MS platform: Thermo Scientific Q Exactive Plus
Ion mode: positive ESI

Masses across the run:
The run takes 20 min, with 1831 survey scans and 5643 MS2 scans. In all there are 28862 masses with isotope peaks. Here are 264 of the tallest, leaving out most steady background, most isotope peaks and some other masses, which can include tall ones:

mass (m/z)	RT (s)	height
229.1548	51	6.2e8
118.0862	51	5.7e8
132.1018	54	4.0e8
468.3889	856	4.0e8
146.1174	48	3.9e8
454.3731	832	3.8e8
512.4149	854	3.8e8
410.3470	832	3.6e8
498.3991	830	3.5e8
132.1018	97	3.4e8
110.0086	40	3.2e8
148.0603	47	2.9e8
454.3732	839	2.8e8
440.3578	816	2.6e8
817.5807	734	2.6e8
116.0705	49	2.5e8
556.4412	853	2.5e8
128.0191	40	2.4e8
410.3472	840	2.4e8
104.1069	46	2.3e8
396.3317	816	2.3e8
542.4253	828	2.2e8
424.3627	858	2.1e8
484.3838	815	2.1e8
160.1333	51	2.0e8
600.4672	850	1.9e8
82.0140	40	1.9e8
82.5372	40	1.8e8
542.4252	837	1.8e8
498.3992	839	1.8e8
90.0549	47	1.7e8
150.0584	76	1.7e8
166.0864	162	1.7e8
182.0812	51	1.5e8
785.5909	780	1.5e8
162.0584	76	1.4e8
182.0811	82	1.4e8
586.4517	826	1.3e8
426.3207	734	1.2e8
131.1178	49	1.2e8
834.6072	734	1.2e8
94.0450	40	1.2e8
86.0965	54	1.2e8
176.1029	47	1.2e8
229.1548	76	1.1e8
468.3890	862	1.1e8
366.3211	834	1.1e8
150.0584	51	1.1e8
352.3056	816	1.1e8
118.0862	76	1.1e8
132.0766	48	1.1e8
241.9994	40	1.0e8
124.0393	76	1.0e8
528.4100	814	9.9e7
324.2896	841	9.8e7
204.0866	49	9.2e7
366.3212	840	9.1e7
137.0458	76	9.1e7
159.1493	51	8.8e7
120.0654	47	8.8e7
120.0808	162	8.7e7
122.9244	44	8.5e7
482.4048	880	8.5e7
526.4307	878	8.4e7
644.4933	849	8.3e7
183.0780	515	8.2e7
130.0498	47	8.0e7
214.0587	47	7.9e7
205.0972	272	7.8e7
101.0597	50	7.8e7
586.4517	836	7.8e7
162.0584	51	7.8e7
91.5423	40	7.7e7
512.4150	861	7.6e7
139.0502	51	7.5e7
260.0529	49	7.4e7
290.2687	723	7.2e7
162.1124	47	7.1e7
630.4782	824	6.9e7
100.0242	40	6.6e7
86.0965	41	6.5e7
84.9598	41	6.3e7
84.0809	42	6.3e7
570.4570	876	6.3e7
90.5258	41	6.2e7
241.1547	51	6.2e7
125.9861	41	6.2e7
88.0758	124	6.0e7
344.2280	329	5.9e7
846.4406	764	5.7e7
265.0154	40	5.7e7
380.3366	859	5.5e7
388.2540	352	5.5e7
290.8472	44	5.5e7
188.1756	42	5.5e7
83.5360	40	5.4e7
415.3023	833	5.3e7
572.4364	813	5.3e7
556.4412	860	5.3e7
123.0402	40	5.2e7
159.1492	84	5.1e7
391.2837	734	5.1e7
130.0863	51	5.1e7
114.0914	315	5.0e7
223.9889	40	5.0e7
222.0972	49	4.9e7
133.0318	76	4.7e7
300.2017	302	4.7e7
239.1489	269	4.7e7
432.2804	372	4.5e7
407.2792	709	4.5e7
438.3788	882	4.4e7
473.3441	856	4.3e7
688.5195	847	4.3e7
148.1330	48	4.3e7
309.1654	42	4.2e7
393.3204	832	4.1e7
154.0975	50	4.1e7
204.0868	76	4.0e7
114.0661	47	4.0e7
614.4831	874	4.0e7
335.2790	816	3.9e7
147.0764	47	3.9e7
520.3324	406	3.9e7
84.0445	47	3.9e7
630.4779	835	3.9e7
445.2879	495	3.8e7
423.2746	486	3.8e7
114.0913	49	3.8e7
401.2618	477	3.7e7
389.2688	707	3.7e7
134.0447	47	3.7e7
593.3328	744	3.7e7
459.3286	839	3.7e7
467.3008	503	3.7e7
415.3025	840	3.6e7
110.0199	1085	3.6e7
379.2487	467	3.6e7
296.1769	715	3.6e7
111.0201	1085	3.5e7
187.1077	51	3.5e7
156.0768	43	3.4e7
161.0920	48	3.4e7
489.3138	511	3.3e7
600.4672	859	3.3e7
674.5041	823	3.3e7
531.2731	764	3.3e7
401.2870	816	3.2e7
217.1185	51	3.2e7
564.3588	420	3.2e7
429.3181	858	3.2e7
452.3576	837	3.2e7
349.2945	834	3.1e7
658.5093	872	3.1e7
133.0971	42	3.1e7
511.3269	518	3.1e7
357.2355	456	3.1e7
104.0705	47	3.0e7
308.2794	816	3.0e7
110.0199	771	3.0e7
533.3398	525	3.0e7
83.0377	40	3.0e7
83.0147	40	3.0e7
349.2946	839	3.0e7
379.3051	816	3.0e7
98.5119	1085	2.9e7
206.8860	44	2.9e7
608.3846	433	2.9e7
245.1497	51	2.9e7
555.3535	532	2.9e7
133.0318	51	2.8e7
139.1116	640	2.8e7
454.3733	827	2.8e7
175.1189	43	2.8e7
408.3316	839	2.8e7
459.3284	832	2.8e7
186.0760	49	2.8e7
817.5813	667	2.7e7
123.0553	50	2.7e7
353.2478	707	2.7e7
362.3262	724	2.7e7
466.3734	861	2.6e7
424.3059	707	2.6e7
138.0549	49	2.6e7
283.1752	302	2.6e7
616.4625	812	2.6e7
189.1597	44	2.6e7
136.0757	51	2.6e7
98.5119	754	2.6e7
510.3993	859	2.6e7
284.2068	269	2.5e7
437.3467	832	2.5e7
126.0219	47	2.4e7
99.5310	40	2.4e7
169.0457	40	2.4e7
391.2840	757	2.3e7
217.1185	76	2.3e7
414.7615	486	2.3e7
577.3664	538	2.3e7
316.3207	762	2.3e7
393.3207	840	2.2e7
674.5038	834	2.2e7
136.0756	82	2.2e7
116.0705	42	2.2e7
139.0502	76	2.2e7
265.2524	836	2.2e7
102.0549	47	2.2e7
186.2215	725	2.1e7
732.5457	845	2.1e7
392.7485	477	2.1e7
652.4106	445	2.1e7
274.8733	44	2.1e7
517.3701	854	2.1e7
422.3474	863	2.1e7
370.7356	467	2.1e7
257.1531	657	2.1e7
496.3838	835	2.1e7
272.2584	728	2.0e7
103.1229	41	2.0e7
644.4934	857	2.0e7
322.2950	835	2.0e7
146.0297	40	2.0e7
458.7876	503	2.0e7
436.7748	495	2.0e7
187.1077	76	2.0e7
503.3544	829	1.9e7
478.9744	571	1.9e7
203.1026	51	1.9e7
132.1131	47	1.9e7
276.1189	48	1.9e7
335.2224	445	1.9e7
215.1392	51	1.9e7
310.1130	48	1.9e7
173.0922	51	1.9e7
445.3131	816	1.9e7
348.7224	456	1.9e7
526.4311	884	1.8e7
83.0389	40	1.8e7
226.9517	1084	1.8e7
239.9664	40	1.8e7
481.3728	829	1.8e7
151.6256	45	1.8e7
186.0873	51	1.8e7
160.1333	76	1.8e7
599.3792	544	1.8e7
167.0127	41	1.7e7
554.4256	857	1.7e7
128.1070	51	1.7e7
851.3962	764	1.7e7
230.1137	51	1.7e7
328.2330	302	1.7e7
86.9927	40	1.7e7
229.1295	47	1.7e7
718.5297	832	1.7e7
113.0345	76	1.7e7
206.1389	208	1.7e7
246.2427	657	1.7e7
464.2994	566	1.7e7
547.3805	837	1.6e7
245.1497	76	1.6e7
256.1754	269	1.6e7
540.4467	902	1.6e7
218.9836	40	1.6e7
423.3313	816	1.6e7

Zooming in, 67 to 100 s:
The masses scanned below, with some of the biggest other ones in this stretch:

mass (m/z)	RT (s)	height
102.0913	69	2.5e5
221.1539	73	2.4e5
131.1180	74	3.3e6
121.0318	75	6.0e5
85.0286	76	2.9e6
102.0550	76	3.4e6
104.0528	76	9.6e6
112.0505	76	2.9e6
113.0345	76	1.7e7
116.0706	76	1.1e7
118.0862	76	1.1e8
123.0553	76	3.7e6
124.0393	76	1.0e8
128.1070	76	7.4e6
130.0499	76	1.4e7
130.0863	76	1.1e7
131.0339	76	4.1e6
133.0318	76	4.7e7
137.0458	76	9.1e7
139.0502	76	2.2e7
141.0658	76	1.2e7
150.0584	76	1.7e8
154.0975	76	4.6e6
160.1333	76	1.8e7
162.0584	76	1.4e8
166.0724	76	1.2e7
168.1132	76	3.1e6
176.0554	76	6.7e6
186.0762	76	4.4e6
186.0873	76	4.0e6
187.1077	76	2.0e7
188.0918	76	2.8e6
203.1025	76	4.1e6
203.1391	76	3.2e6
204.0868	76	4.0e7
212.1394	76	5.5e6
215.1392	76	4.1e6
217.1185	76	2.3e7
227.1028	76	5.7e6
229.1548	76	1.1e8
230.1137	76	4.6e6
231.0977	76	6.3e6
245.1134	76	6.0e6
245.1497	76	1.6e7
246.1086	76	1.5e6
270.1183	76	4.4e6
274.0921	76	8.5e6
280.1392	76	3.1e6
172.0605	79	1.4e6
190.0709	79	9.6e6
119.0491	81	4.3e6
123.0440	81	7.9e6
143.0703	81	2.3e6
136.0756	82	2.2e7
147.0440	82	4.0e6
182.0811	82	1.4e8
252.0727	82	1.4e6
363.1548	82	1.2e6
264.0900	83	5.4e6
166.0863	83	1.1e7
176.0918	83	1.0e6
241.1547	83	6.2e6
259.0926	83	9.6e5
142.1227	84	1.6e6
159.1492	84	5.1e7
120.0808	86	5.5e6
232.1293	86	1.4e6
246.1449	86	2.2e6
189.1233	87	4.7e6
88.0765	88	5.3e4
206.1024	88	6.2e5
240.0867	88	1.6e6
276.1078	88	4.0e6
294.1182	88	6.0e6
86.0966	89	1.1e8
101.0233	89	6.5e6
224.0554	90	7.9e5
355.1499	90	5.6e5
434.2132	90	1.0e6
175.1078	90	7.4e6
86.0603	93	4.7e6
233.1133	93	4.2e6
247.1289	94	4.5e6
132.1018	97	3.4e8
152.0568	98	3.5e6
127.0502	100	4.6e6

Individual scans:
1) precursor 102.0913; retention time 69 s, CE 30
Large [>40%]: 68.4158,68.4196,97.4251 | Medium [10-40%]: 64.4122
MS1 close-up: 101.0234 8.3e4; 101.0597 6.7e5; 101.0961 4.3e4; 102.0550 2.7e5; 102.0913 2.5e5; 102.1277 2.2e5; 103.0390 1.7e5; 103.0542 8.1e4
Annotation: Ion formula probably C5H12NO+. This scan alone may not settle the call. Some main peaks are unassigned, so the spectrum may be mixed. The spectrum may be mixed.

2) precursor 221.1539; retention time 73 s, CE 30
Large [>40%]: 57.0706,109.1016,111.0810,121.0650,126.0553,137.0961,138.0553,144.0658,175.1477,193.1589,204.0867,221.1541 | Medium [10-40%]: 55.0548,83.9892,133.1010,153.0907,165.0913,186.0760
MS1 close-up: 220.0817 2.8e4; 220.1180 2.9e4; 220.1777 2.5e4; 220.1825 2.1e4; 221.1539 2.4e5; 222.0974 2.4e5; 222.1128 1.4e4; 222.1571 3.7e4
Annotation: Composition C14H21O2+; not identified further. This scan alone may not settle the call. (p = 0.98).
Peak formulas, by exact mass:
221.1541 = C14H21O2+ precursor
193.1589 = C13H21O+ loss of CO
175.1477 = C13H19+ loss of CH2O2
165.0913 = C10H13O2+ loss of C4H8
153.0907 = C9H13O2+ loss of C5H8
137.0961 = C9H13O+ loss of C5H8O
121.0650 = C8H9O+
111.0810 = C7H11O+
109.1016 = C8H13+
57.0706 = C4H9+
55.0548 = C4H7+

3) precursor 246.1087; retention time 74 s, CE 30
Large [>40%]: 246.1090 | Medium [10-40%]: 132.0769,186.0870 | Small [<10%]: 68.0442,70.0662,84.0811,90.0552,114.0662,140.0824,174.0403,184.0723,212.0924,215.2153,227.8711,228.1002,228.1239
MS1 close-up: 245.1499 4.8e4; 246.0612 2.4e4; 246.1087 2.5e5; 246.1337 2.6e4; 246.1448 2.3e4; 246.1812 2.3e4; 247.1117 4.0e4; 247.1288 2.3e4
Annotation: Composition C9H16N3O5+; not identified further. (p = 0.97).
Peak formulas, by exact mass:
246.1090 = C9H16N3O5+ precursor
186.0870 = C7H12N3O3+ loss of C2H4O2
174.0403 = C6H8NO5+ loss of C3H8N2
140.0824 = C6H10N3O+
132.0769 = C4H10N3O2+
114.0662 = C4H8N3O+
90.0552 = C3H8NO2+
84.0811 = C5H10N+

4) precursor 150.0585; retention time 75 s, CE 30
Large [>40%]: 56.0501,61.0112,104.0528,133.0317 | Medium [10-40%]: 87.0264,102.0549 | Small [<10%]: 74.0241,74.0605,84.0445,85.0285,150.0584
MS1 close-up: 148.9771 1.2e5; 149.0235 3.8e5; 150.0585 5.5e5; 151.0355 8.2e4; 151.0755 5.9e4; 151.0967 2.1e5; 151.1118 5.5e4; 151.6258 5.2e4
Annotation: Neutral formula C5H11NO2S ([M+H]+); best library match Methionine, SMILES C(=O)(O)C(N)CCSC.
Peak formulas, by exact mass:
150.0584 = C5H12NO2S+ precursor
133.0317 = C5H9O2S+ loss of NH3
104.0528 = C4H10NS+ loss of CH2O2
102.0549 = C4H8NO2+ loss of CH4S
87.0264 = C4H7S+ loss of CH5NO2
85.0285 = C4H5O2+
84.0445 = C4H6NO+
74.0605 = C3H8NO+ loss of C2H4OS
74.0241 = C2H4NO2+ loss of C3H8S
61.0112 = C2H5S+ loss of C3H7NO2
56.0501 = C3H6N+ loss of C2H6O2S

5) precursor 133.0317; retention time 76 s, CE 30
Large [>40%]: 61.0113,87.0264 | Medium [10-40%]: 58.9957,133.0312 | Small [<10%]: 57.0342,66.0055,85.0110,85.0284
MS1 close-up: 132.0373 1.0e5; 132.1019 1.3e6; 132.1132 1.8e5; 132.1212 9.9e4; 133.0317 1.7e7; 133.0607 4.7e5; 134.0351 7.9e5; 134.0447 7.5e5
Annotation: Comes out with scan 4, and together they fit one molecule, C5H11NO2S, as [M+H]+ there and [M+H-NH3]+ here. That would make the ion C5H9O2S+.
Peak formulas, by exact mass:
133.0312 = C5H9O2S+ precursor
87.0264 = C4H7S+ loss of CH2O2
85.0284 = C4H5O2+ loss of CH4S
85.0110 = C4H5S+ loss of CH4O2
61.0113 = C2H5S+ loss of C3H4O2
58.9957 = C2H3S+ loss of C3H6O2
57.0342 = C3H5O+ loss of C2H4OS

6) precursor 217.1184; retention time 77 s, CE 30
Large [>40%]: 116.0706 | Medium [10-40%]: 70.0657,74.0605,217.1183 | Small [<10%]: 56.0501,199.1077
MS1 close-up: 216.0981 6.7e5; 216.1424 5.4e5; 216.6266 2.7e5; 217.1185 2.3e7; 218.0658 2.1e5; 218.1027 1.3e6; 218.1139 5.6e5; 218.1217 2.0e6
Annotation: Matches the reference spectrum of H-thr-pro-oh. Formula C9H16N2O4, ion [M+H]+, structure CC(O)C(N)C(=O)N1CCCC1C(=O)O.
Peak formulas, by exact mass:
217.1183 = C9H17N2O4+ precursor
199.1077 = C9H15N2O3+ loss of H2O
116.0706 = C5H10NO2+ (*N1CCCC1C(=O)O)
74.0605 = C3H8NO+
70.0657 = C4H8N+ pyrrolinium (proline/pyrrolidine immonium)
56.0501 = C3H6N+

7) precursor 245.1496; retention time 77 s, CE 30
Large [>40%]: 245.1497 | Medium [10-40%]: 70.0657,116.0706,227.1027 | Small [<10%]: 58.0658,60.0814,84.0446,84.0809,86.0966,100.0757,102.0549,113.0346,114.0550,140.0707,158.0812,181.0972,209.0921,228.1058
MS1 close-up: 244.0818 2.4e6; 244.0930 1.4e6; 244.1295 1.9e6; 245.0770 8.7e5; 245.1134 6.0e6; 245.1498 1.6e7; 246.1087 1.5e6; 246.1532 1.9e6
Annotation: Composition C11H21N2O4+; not identified further. (p = 0.98). Likely class: Carboxylic acids and derivatives.
Peak formulas, by exact mass:
245.1497 = C11H21N2O4+ precursor
181.0972 = C9H13N2O2+
158.0812 = C7H12NO3+ loss of C4H9NO
140.0707 = C7H10NO2+
116.0706 = C5H10NO2+
114.0550 = C5H8NO2+
113.0346 = C4H5N2O2+
102.0549 = C4H8NO2+
100.0757 = C5H10NO+
86.0966 = C5H12N+
84.0809 = C5H10N+
84.0446 = C4H6NO+
70.0657 = C4H8N+
60.0814 = C3H10N+
58.0658 = C3H8N+

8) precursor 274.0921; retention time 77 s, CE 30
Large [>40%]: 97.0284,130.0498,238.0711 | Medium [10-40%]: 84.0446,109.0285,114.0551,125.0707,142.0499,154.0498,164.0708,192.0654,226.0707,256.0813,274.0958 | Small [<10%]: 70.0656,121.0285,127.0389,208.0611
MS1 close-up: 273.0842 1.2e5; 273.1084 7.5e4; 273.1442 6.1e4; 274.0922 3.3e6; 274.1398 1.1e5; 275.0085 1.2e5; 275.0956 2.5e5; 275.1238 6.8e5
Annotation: Composition C11H16NO7+; not identified further. (p = 0.99). Likely class: Carboxylic acids and derivatives.
Peak formulas, by exact mass:
256.0813 = C11H14NO6+ loss of H2O
238.0711 = C11H12NO5+ loss of 2 H2O
226.0707 = C10H12NO5+ loss of CH4O2
208.0611 = C10H10NO4+
192.0654 = C10H10NO3+
164.0708 = C9H10NO2+
154.0498 = C7H8NO3+
142.0499 = C6H8NO3+
130.0498 = C5H8NO3+
127.0389 = C6H7O3+
121.0285 = C7H5O2+
114.0551 = C5H8NO2+
109.0285 = C6H5O2+
97.0284 = C5H5O2+
84.0446 = C4H6NO+
70.0656 = C4H8N+
Candidates for C11H17NO8 [M+H-H2O]+, with the chance of each:
N-Fructosyl pyroglutamate, O=C(O)C1CCC(=O)N1CC1(O)OC(CO)C(O)C1O, p=12%
O=C(O)C1CCC(=O)N1CC1(O)OCC(O)C(O)C1O, p=7%
O=C(CN1C(=O)CCC1C(=O)O)C(O)C(O)C(O)CO, p=4%
not listed, p=77%

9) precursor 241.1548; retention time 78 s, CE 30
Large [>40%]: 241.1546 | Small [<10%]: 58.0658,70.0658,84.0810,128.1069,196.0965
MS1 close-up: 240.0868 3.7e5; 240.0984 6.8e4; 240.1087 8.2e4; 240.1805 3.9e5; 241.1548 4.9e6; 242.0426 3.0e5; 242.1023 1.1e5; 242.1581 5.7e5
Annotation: Composition C12H21N2O3+; not identified further. (p = 1.00). Likely class: Carboxylic acids and derivatives.
Peak formulas, by exact mass:
241.1546 = C12H21N2O3+ precursor
196.0965 = C10H14NO3+ loss of C2H7N
128.1069 = C7H14NO+
84.0810 = C5H10N+
70.0658 = C4H8N+
58.0658 = C3H8N+

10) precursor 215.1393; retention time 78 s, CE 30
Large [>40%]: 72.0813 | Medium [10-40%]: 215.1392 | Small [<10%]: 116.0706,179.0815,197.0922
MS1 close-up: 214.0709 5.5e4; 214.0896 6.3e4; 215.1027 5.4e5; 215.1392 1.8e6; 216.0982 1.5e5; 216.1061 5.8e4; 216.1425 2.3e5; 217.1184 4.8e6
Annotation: Ion C10H19N2O3+, likely [M+H]+ of C10H18N2O3; structure open. (p = 0.96). Likely class: Carboxylic acids and derivatives.
Peak formulas, by exact mass:
215.1392 = C10H19N2O3+ precursor
72.0813 = C4H10N+
Candidates for C10H18N2O3 [M+H]+, with the chance of each:
1-[2-(propylamino)acetyl]pyrrolidine-2-carboxylic acid, CCCNCC(=O)N1CCCC1C(=O)O, p=7%
Valylproline, CC(C)C(N)C(=O)N1CCCC1C(=O)O, p=5%
1-[2-(propan-2-ylamino)acetyl]pyrrolidine-2-carboxylic acid, CC(C)NCC(=O)N1CCCC1C(=O)O, p=4%
not listed, p=84%

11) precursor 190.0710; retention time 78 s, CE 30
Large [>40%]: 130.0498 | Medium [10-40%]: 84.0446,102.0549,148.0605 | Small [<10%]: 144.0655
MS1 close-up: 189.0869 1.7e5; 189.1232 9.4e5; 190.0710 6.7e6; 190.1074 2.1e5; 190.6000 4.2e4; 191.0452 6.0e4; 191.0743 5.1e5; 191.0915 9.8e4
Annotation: N-acetyl-dl-glutamic acid, C7H11NO5, [M+H]+, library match (level 2). SMILES CC(=O)NC(CCC(=O)O)C(=O)O No standard was run, so an isomer is possible. Belongs to Organic acids and derivatives > Carboxylic acids and derivatives.
Peak formulas, by exact mass:
148.0605 = C5H10NO4+ loss of C2H2O
144.0655 = C6H10NO3+ loss of CH2O2
130.0498 = C5H8NO3+ (*CC(NC(C)=O)C(=O)O)
102.0549 = C4H8NO2+ loss of C3H4O3
84.0446 = C4H6NO+

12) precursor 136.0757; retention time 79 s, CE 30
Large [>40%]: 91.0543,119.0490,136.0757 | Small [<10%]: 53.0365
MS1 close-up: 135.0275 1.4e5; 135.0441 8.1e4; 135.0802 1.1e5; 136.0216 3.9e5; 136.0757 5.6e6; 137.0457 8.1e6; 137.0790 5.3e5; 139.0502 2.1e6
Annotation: Composition C8H10NO+; not identified further. May be an in-source fragment. (p = 0.99).
Peak formulas, by exact mass:
136.0757 = C8H10NO+ precursor
119.0490 = C8H7O+ loss of NH3
91.0543 = C7H7+ loss of CH3NO

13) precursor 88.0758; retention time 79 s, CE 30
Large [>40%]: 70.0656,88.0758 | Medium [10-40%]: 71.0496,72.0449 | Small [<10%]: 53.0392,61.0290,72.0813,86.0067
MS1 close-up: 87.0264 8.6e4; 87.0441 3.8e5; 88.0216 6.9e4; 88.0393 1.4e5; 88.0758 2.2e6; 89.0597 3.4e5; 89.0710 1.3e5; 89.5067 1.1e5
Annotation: Ion C4H10NO+, likely [M+H]+ of C4H9NO; structure open. (p = 0.93).
Peak formulas, by exact mass:
88.0758 = C4H10NO+ precursor
72.0449 = C3H6NO+ loss of CH4
71.0496 = C4H7O+ loss of NH3
70.0656 = C4H8N+ loss of H2O
53.0392 = C4H5+ loss of H2O + NH3
Candidates for C4H9NO [M+H]+, with the chance of each:
3-iminobutan-2-ol, CC(=N)C(C)O, p=13%
4-iminobutan-2-ol, CC(O)CC=N, p=8%
4-iminobutan-1-ol, N=CCCCO, p=5%
not listed, p=74%

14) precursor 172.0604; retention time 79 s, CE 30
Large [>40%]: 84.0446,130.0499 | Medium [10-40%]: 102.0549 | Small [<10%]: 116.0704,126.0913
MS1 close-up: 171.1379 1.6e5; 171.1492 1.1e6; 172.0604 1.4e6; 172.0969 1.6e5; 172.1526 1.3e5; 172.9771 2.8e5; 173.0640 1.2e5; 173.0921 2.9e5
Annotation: Appears at about the same time as scan 11, and the two masses fit one molecule, C7H11NO5, as [M+H]+ there and [M+H-H2O]+ here. Tentatively N-acetyl-dl-glutamic acid, CC(=O)NC(CCC(=O)O)C(=O)O (C7H11NO5, [M+H-H2O]+). (p = 0.64). Likely class: Carboxylic acids and derivatives.
Peak formulas, by exact mass:
130.0499 = C5H8NO3+ loss of C2H2O
116.0704 = C5H10NO2+ loss of C2O2
102.0549 = C4H8NO2+ loss of C3H2O2
84.0446 = C4H6NO+ loss of C3H4O3
Candidates for C7H11NO5 [M+H-H2O]+, with the chance of each:
N-acetyl-dl-glutamic acid, CC(=O)NC(CCC(=O)O)C(=O)O, p=64%
not listed, p=36%

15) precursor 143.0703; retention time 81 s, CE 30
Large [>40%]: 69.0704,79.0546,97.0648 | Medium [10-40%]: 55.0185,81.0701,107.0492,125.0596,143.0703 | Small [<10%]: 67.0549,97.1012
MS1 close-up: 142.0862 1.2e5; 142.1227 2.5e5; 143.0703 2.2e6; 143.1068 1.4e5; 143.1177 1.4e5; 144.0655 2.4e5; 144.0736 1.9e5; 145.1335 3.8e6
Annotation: Composition C7H11O3+; not identified further. (p = 1.00).
Peak formulas, by exact mass:
143.0703 = C7H11O3+ precursor
125.0596 = C7H9O2+ loss of H2O
107.0492 = C7H7O+ loss of 2 H2O
97.0648 = C6H9O+ loss of CH2O2
81.0701 = C6H9+ loss of CH2O3
79.0546 = C6H7+ loss of CH2O2 + H2O
69.0704 = C5H9+ loss of C2H2O3
67.0549 = C5H7+ loss of C2H4O3
55.0185 = C3H3O+ loss of C4H8O2

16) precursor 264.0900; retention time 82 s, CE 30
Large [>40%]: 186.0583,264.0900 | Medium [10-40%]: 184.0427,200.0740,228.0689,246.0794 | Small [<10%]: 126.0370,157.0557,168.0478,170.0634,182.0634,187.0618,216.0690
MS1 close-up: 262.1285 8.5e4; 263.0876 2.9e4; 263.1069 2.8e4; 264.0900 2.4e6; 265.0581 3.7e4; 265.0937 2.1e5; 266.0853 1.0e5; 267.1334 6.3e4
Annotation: Ion C10H18NO5S+, likely [M+H]+ of C10H17NO5S; structure open. (p = 0.99). Likely class: Azoles.
Peak formulas, by exact mass:
264.0900 = C10H18NO5S+ precursor
246.0794 = C10H16NO4S+ loss of H2O
228.0689 = C10H14NO3S+ loss of 2 H2O
216.0690 = C9H14NO3S+ loss of CH4O2
200.0740 = C9H14NO2S+ loss of CH2O2 + H2O
186.0583 = C8H12NO2S+ loss of C2H6O3
184.0427 = C8H10NO2S+
182.0634 = C9H12NOS+
170.0634 = C8H12NOS+ loss of C2H6O4
168.0478 = C8H10NOS+
126.0370 = C6H8NS+

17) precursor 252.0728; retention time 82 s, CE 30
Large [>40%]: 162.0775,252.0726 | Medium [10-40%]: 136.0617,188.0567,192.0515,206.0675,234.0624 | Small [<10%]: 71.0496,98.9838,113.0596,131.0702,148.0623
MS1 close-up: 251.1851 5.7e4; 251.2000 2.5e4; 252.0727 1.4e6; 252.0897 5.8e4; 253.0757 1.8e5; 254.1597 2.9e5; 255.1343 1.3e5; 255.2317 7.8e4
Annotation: [M+H]+ of C9H9N5O4, probably 2-(9H-purin-6-ylamino)butanedioic acid, O=C(O)CC(Nc1ncnc2[nH]cnc12)C(=O)O. (p = 0.70). Likely class: Carboxylic acids and derivatives.
Peak formulas, by exact mass:
252.0726 = C9H10N5O4+ precursor
234.0624 = C9H8N5O3+ loss of H2O
206.0675 = C8H8N5O2+ loss of CH2O2
192.0515 = C7H6N5O2+ (*C(Nc1ncnc2[nH]cnc12)C(=O)O)
188.0567 = C8H6N5O+ loss of CH2O2 + H2O
162.0775 = C7H8N5+ loss of C2H2O4
148.0623 = C6H6N5+
136.0617 = C5H6N5+ protonated adenine
113.0596 = C6H9O2+
71.0496 = C4H7O+
Candidates for C9H9N5O4 [M+H]+, with the chance of each:
2-(9H-purin-6-ylamino)butanedioic acid, O=C(O)CC(Nc1ncnc2[nH]cnc12)C(=O)O, p=70%
not listed, p=30%

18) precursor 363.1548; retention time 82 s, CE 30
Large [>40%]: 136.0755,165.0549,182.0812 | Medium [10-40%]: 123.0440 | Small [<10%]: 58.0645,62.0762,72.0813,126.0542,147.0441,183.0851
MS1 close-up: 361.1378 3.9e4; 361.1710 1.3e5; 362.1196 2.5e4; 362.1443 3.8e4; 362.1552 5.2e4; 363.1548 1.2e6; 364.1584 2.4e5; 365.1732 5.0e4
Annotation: Composition C18H23N2O6+; not identified further. (p = 1.00).
Peak formulas, by exact mass:
182.0812 = C9H12NO3+
165.0549 = C9H9O3+
147.0441 = C9H7O2+
136.0755 = C8H10NO+
126.0542 = C6H8NO2+
123.0440 = C7H7O2+
72.0813 = C4H10N+
58.0645 = C3H8N+

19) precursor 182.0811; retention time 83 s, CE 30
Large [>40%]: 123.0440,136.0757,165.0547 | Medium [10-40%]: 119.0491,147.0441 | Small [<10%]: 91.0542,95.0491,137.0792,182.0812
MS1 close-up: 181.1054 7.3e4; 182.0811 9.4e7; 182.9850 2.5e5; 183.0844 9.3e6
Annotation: [M+H]+, C9H11NO3, NC(Cc1ccc(O)cc1)C(=O)O, Tyrosine [level 2]. Compound class: Carboxylic acids and derivatives.
Peak formulas, by exact mass:
182.0812 = C9H12NO3+ precursor
165.0547 = C9H9O3+ loss of NH3
147.0441 = C9H7O2+ loss of H2O + NH3
136.0757 = C8H10NO+ loss of CH2O2
123.0440 = C7H7O2+ loss of C2H5NO
119.0491 = C8H7O+ loss of CH5NO2
95.0491 = C6H7O+ loss of C3H5NO2
91.0542 = C7H7+ loss of C2H5NO3

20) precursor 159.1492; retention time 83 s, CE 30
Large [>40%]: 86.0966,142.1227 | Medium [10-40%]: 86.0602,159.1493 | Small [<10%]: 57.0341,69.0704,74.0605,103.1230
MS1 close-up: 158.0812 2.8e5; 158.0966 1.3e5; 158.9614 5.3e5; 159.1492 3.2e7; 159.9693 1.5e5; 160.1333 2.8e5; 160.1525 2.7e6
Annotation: [M+H]+, C8H18N2O, CCC(=O)NCCCCCN, C3:0 Cadaverine [level 2] No standard was run, so an isomer is possible.
Peak formulas, by exact mass:
159.1493 = C8H19N2O+ precursor
142.1227 = C8H16NO+ loss of NH3
103.1230 = C5H15N2+ (*NCCCCCN)
86.0966 = C5H12N+ (*CCCCCN)
86.0602 = C4H8NO+ (*CNC(=O)CC)
74.0605 = C3H8NO+ loss of C5H11N
69.0704 = C5H9+ loss of C3H10N2O
57.0341 = C3H5O+

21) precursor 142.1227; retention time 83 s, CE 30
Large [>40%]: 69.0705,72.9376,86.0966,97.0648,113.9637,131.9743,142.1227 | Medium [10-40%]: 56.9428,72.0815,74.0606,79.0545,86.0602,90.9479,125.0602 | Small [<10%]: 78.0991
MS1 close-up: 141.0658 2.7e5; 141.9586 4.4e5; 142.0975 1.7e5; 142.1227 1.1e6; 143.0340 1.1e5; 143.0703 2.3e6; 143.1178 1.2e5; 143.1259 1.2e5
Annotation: Appears at about the same time as scan 20, and the two masses fit one molecule, C8H18N2O, as [M+H]+ there and [M+H-NH3]+ here. So this ion is probably C8H16NO+.
Peak formulas, by exact mass:
142.1227 = C8H16NO+ precursor
97.0648 = C6H9O+ loss of C2H7N
86.0966 = C5H12N+ loss of C3H4O
86.0602 = C4H8NO+ loss of C4H8
79.0545 = C6H7+
74.0606 = C3H8NO+ loss of C5H8
72.0815 = C4H10N+ loss of C4H6O
69.0705 = C5H9+ loss of C3H7NO

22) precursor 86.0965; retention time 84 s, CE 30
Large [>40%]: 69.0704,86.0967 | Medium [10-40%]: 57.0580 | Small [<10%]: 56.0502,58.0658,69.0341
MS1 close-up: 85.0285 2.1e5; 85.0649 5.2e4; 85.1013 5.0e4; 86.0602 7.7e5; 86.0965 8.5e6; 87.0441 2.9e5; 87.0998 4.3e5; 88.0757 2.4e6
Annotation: Composition C5H12N+; not identified further. May be an in-source fragment. (p = 1.00).
Peak formulas, by exact mass:
86.0967 = C5H12N+ precursor
69.0704 = C5H9+ loss of NH3
58.0658 = C3H8N+ loss of C2H4
56.0502 = C3H6N+ loss of C2H6

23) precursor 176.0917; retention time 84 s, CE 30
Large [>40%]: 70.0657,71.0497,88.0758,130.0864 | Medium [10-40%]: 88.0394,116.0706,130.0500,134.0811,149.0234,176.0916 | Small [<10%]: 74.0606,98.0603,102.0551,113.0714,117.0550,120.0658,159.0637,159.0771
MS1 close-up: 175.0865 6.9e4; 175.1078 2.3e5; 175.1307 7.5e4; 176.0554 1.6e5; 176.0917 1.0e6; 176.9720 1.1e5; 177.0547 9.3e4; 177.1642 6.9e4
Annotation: Ion C7H14NO4+, likely [M+H]+ of C7H13NO4; structure open. (p = 0.97).
Peak formulas, by exact mass:
176.0916 = C7H14NO4+ precursor
134.0811 = C5H12NO3+ loss of C2H2O
130.0864 = C6H12NO2+ loss of CH2O2
130.0500 = C5H8NO3+ loss of C2H6O
120.0658 = C4H10NO3+ loss of C3H4O
117.0550 = C5H9O3+ loss of C2H5NO
116.0706 = C5H10NO2+ loss of C2H4O2
102.0551 = C4H8NO2+ loss of C3H6O2
98.0603 = C5H8NO+ loss of C2H6O3
88.0758 = C4H10NO+ loss of C3H4O3
88.0394 = C3H6NO2+ loss of C4H8O2
74.0606 = C3H8NO+
71.0497 = C4H7O+
70.0657 = C4H8N+
Candidates for C7H13NO4 [M+H]+, with the chance of each:
5-acetamido-2-hydroxypentanoic acid, CC(=O)NCCCC(O)C(=O)O, p=11%
2-acetamido-5-hydroxypentanoic acid, CC(=O)NC(CCCO)C(=O)O (in silico), p=7%
not listed, p=82%

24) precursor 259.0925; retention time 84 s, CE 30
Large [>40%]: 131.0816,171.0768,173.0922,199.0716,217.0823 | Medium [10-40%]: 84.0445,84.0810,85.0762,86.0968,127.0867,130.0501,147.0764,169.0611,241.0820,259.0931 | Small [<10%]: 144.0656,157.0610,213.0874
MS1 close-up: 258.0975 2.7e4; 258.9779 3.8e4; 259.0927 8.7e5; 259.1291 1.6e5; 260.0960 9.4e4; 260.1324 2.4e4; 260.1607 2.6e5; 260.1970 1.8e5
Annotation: Ion C10H15N2O6+, likely [M+H]+ of C10H14N2O6; structure open. (p = 0.75).
Peak formulas, by exact mass:
259.0931 = C10H15N2O6+ precursor
241.0820 = C10H13N2O5+ loss of H2O
217.0823 = C8H13N2O5+ loss of C2H2O
213.0874 = C9H13N2O4+ loss of CH2O2
199.0716 = C8H11N2O4+ loss of C2H4O2
173.0922 = C7H13N2O3+ loss of C3H2O3
171.0768 = C7H11N2O3+ loss of C3H4O3
169.0611 = C7H9N2O3+ loss of C3H6O3
157.0610 = C6H9N2O3+
147.0764 = C5H11N2O3+
144.0656 = C6H10NO3+
131.0816 = C5H11N2O2+
130.0501 = C5H8NO3+
127.0867 = C6H11N2O+
86.0968 = C5H12N+
85.0762 = C4H9N2+
84.0810 = C5H10N+
84.0445 = C4H6NO+

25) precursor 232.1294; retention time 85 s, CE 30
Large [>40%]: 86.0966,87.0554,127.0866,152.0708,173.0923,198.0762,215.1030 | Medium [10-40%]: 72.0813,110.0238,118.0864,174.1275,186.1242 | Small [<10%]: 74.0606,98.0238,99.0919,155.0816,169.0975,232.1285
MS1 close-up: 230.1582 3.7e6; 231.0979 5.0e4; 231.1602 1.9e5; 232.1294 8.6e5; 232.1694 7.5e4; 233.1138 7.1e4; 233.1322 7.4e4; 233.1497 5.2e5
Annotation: Ion C9H18N3O4+, likely [M+H]+ of C9H17N3O4; structure open. (p = 0.99).
Peak formulas, by exact mass:
232.1285 = C9H18N3O4+ precursor
215.1030 = C9H15N2O4+ loss of NH3
186.1242 = C8H16N3O2+ loss of CH2O2
173.0923 = C7H13N2O3+ loss of C2H5NO
169.0975 = C8H13N2O2+ loss of CH5NO2
155.0816 = C7H11N2O2+ loss of C2H7NO2
152.0708 = C8H10NO2+
127.0866 = C6H11N2O+
118.0864 = C5H12NO2+
110.0238 = C5H4NO2+
99.0919 = C5H11N2+
98.0238 = C4H4NO2+
87.0554 = C3H7N2O+
86.0966 = C5H12N+
74.0606 = C3H8NO+
72.0813 = C4H10N+
Candidates for C9H17N3O4 [M+H]+, with the chance of each:
Asn-Val, CC(C)C(NC(=O)C(N)CC(N)=O)C(=O)O, p=32%
not listed, p=68%

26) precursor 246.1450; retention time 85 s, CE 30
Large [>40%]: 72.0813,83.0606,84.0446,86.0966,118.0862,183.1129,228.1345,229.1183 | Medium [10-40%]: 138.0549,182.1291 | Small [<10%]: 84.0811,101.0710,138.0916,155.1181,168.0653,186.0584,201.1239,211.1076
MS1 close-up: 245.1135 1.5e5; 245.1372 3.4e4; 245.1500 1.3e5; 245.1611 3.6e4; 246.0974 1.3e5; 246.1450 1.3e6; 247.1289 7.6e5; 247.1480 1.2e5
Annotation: Ion C10H20N3O4+, likely [M+H]+ of C10H19N3O4; structure open. (p = 0.98). Likely class: Carboxylic acids and derivatives.
Peak formulas, by exact mass:
229.1183 = C10H17N2O4+ loss of NH3
228.1345 = C10H18N3O3+ loss of H2O
211.1076 = C10H15N2O3+ loss of H2O + NH3
201.1239 = C9H17N2O3+ loss of CH3NO
183.1129 = C9H15N2O2+ loss of CH5NO2
182.1291 = C9H16N3O+ loss of CH2O2 + H2O
168.0653 = C8H10NO3+
155.1181 = C8H15N2O+ loss of C2H5NO3
138.0916 = C8H12NO+
138.0549 = C7H8NO2+
118.0862 = C5H12NO2+
101.0710 = C4H9N2O+
86.0966 = C5H12N+
84.0811 = C5H10N+
84.0446 = C4H6NO+
83.0606 = C4H7N2+
72.0813 = C4H10N+
Candidates for C10H19N3O4 [M+H]+, with the chance of each:
Glutaminyl-Valine, CC(C)C(NC(=O)C(N)CCC(N)=O)C(=O)O, p=45%
not listed, p=55%

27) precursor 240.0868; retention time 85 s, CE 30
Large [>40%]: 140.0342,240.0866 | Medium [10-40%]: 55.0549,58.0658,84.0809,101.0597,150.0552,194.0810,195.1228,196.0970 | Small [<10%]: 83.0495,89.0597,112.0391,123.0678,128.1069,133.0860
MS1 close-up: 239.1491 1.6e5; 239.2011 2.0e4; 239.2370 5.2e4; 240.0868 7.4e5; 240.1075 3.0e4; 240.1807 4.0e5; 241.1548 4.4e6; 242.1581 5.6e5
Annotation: Ion C11H14NO5+, likely [M+H]+ of C11H13NO5; structure open. (p = 0.94). Likely class: Pyridines and derivatives.
Peak formulas, by exact mass:
240.0866 = C11H14NO5+ precursor
196.0970 = C10H14NO3+ loss of CO2
194.0810 = C10H12NO3+ loss of CH2O2
150.0552 = C8H8NO2+ loss of C3H6O3
140.0342 = C6H6NO3+
112.0391 = C5H6NO2+
101.0597 = C5H9O2+
89.0597 = C4H9O2+
84.0809 = C5H10N+
58.0658 = C3H8N+
55.0549 = C4H7+

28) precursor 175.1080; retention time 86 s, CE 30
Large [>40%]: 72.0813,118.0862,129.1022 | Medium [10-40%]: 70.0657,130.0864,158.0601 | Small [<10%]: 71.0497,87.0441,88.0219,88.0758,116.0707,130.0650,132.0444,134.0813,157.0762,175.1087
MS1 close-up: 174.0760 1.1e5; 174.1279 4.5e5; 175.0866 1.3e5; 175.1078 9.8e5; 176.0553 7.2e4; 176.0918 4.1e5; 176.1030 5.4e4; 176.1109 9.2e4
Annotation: [M+H]+ of C7H14N2O3. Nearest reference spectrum Gly-Val, CC(C)C(NC(=O)CN)C(=O)O; the fit is partial, so an isomer is as likely. Alternative with the same formula: CC(CC(N)=O)NC(C)C(=O)O. Class: Carboxylic acids and derivatives.
Peak formulas, by exact mass:
175.1087 = C7H15N2O3+ precursor
130.0864 = C6H12NO2+ loss of CH3NO
129.1022 = C6H13N2O+ loss of CH2O2
118.0862 = C5H12NO2+ loss of C2H3NO
116.0707 = C5H10NO2+ loss of C2H5NO
87.0441 = C4H7O2+ loss of C3H8N2O
72.0813 = C4H10N+
70.0657 = C4H8N+

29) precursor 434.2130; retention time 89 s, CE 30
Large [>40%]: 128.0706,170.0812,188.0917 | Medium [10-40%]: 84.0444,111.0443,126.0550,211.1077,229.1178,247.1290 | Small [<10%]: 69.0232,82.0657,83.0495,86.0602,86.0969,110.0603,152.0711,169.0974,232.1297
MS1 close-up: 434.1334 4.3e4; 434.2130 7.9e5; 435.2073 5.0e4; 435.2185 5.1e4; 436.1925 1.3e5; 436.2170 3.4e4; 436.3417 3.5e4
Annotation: Ion formula probably C18H32N3O9+. (p = 0.56).
Peak formulas, by exact mass:
247.1290 = C10H19N2O5+
232.1297 = C9H18N3O4+
229.1178 = C10H17N2O4+
211.1077 = C10H15N2O3+
188.0917 = C8H14NO4+
170.0812 = C8H12NO3+
169.0974 = C8H13N2O2+
152.0711 = C8H10NO2+
128.0706 = C6H10NO2+
126.0550 = C6H8NO2+
111.0443 = C6H7O2+
110.0603 = C6H8NO+
86.0969 = C5H12N+
86.0602 = C4H8NO+
84.0444 = C4H6NO+
83.0495 = C5H7O+
82.0657 = C5H8N+
Candidates for C18H31N3O9 [M+H]+, with the chance of each:
CC(=O)NC1C(C)OC(OC2C(NC(C)=O)C(O)OC2C(C)O)C(NC(C)=O)C1O, p=14%
CC(=O)NC1C(C)OC(OC2C(O)C(C)OC(O)C2NC(C)=O)C(NC(C)=O)C1O, p=5%
not listed, p=81%

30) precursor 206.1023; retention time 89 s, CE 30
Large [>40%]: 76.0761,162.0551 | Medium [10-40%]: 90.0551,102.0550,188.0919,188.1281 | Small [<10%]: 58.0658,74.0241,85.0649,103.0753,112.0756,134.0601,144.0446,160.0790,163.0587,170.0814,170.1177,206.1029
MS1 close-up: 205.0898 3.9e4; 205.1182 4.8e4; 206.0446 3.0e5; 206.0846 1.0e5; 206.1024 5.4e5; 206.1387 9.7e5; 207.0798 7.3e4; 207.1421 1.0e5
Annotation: Ion formula probably C8H16NO5+. The spectrum may be mixed.

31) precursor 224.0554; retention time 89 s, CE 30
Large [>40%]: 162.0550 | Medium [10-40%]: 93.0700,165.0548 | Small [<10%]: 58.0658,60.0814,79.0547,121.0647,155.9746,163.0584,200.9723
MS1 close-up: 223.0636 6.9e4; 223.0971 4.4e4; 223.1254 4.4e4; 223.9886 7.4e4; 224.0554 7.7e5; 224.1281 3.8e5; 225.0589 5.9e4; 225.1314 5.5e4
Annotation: Ion C10H10NO5+, likely [M+H]+ of C10H9NO5; structure open. This scan alone may not settle the call. (p = 0.88).
Peak formulas, by exact mass:
165.0548 = C9H9O3+ loss of CHNO2
162.0550 = C9H8NO2+ loss of CH2O3
121.0647 = C8H9O+
93.0700 = C7H9+
79.0547 = C6H7+
Candidates for C10H9NO5 [M+H]+, with the chance of each:
2,3-dihydro-3,5-dihydroxy-2-oxo-3-indoleacetic acid, O=C(O)CC1(O)C(=O)Nc2ccc(O)cc21, p=36%
CC1(OC(=O)O)CC2=CC(=O)C(=O)C=C2N1, p=4%
4,6-dihydroxy-2-oxo-1,3-dihydroquinoline-4-carboxylic acid, O=C1CC(O)(C(=O)O)c2cc(O)ccc2N1, p=3%
not listed, p=57%

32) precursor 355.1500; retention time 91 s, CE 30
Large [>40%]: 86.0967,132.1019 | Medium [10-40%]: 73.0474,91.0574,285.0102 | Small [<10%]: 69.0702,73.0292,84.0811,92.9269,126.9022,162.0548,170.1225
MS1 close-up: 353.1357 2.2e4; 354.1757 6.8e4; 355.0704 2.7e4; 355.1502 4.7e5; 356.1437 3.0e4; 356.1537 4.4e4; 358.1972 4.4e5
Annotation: Ion formula probably C16H23N2O7+. (p = 0.52).
Peak formulas, by exact mass:
162.0548 = C9H8NO2+
132.1019 = C6H14NO2+
86.0967 = C5H12N+
69.0702 = C5H9+

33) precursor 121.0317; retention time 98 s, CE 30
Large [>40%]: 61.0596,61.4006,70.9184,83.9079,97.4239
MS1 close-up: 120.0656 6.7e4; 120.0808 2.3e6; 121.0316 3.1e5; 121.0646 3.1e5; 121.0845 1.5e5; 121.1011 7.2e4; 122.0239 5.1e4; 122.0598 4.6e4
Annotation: Ion formula probably C4H9O2S+. Some main peaks are unassigned, so the spectrum may be mixed. The spectrum may be mixed.

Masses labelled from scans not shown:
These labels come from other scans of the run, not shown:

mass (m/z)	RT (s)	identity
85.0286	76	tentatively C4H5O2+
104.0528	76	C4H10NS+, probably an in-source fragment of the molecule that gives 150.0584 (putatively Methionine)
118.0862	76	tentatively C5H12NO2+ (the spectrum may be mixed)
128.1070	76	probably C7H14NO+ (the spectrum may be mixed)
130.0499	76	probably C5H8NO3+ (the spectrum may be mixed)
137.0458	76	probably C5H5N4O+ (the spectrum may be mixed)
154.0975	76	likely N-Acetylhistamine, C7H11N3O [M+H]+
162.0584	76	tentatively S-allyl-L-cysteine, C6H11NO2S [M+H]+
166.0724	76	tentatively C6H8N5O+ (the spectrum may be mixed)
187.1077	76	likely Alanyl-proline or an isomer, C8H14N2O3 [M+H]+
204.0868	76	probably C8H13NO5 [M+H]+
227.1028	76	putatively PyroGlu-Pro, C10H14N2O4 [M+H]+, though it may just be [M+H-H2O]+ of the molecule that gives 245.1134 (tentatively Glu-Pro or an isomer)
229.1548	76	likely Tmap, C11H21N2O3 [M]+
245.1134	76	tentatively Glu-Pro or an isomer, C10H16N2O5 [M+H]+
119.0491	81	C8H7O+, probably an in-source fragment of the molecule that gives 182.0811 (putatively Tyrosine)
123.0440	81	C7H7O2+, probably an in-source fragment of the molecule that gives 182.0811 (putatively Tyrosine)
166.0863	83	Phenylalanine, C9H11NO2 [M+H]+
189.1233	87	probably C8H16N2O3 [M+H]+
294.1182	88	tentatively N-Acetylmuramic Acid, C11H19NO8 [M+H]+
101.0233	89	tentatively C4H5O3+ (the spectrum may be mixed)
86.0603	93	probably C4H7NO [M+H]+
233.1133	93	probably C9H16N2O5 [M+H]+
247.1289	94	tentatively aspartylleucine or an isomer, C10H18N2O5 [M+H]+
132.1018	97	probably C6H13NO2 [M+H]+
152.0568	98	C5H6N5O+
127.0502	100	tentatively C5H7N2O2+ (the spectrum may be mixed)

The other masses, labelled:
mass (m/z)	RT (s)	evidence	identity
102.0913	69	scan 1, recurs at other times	tentatively C5H12NO+ (the spectrum may be mixed) (perhaps background, or a peak's tail)
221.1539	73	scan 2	probably C14H21O2+
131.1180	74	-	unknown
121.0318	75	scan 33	tentatively C4H9O2S+ (the spectrum may be mixed)
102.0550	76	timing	probably an in-source fragment of the molecule that gives 150.0584 (putatively Methionine)
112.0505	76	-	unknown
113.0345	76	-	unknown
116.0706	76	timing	probably an in-source fragment of the molecule that gives 217.1185 (putatively H-thr-pro-oh)
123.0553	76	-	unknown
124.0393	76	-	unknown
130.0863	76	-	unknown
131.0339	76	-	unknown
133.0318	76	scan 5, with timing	probably [M+H-NH3]+ of the molecule that gives 150.0584 (putatively Methionine)
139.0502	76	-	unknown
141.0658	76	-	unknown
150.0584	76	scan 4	putatively Methionine, C5H11NO2S [M+H]+
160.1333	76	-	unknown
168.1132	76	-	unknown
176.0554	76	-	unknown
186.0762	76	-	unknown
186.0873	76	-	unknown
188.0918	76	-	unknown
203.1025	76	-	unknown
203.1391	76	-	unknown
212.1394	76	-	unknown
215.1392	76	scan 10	probably C10H18N2O3 [M+H]+
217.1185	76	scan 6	putatively H-thr-pro-oh, C9H16N2O4 [M+H]+
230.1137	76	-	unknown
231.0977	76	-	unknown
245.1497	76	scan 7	C11H21N2O4+
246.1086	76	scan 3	C9H16N3O5+
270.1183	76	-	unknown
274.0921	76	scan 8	C11H16NO7+
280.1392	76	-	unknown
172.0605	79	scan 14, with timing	probably [M+H-H2O]+ of the molecule that gives 190.0709 (putatively N-acetyl-dl-glutamic acid)
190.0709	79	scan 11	putatively N-acetyl-dl-glutamic acid, C7H11NO5 [M+H]+
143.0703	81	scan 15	C7H11O3+
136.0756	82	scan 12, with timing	C8H10NO+, probably an in-source fragment of the molecule that gives 182.0811 (putatively Tyrosine)
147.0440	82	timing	probably an in-source fragment of the molecule that gives 182.0811 (putatively Tyrosine)
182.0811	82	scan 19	putatively Tyrosine, C9H11NO3 [M+H]+
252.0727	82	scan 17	likely 2-(9H-purin-6-ylamino)butanedioic acid, C9H9N5O4 [M+H]+
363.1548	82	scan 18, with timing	probably [2M+H]+ of the molecule that gives 182.0811 (putatively Tyrosine)
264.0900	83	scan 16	probably C10H17NO5S [M+H]+
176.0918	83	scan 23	probably C7H13NO4 [M+H]+
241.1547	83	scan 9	C12H21N2O3+
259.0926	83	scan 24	probably C10H14N2O6 [M+H]+
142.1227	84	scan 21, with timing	probably [M+H-NH3]+ of the molecule that gives 159.1492 (putatively C3:0 Cadaverine)
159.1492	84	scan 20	putatively C3:0 Cadaverine, C8H18N2O [M+H]+
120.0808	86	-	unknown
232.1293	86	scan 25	probably C9H17N3O4 [M+H]+
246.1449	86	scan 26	probably C10H19N3O4 [M+H]+
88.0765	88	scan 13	probably C4H9NO [M+H]+
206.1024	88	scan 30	tentatively C8H16NO5+ (the spectrum may be mixed)
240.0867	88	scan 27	probably C11H13NO5 [M+H]+
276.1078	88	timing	probably [M+H-H2O]+ of the molecule that gives 294.1182 (tentatively N-Acetylmuramic Acid)
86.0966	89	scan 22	C5H12N+
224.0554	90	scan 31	probably C10H9NO5 [M+H]+
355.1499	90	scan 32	tentatively C16H23N2O7+
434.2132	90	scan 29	tentatively C18H32N3O9+
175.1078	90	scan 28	tentatively Gly-Val or an isomer, C7H14N2O3 [M+H]+

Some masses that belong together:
- At 76 s, 4 masses probably come from one molecule, putatively Methionine (C5H11NO2S): 150.0584 [M+H]+, 133.0318 [M+H-NH3]+, 102.0550 fragment and 104.0528 fragment.
- At 76 s, 2 masses probably come from one molecule, putatively H-thr-pro-oh (C9H16N2O4): 217.1185 [M+H]+ and 116.0706 fragment.
- At 79 s, 2 masses probably come from one molecule, putatively N-acetyl-dl-glutamic acid (C7H11NO5): 190.0709 [M+H]+ and 172.0605 [M+H-H2O]+.
- At 82 s, 6 masses probably come from one molecule, putatively Tyrosine (C9H11NO3): 182.0811 [M+H]+, 363.1548 [2M+H]+, 119.0491 fragment, 123.0440 fragment, 136.0756 fragment and 147.0440 fragment.
- At 84 s, 2 masses probably come from one molecule, putatively C3:0 Cadaverine (C8H18N2O): 159.1492 [M+H]+ and 142.1227 [M+H-NH3]+.
- At 88 s, 2 masses probably come from one molecule, tentatively N-Acetylmuramic Acid (C11H19NO8): 294.1182 [M+H]+ and 276.1078 [M+H-H2O]+.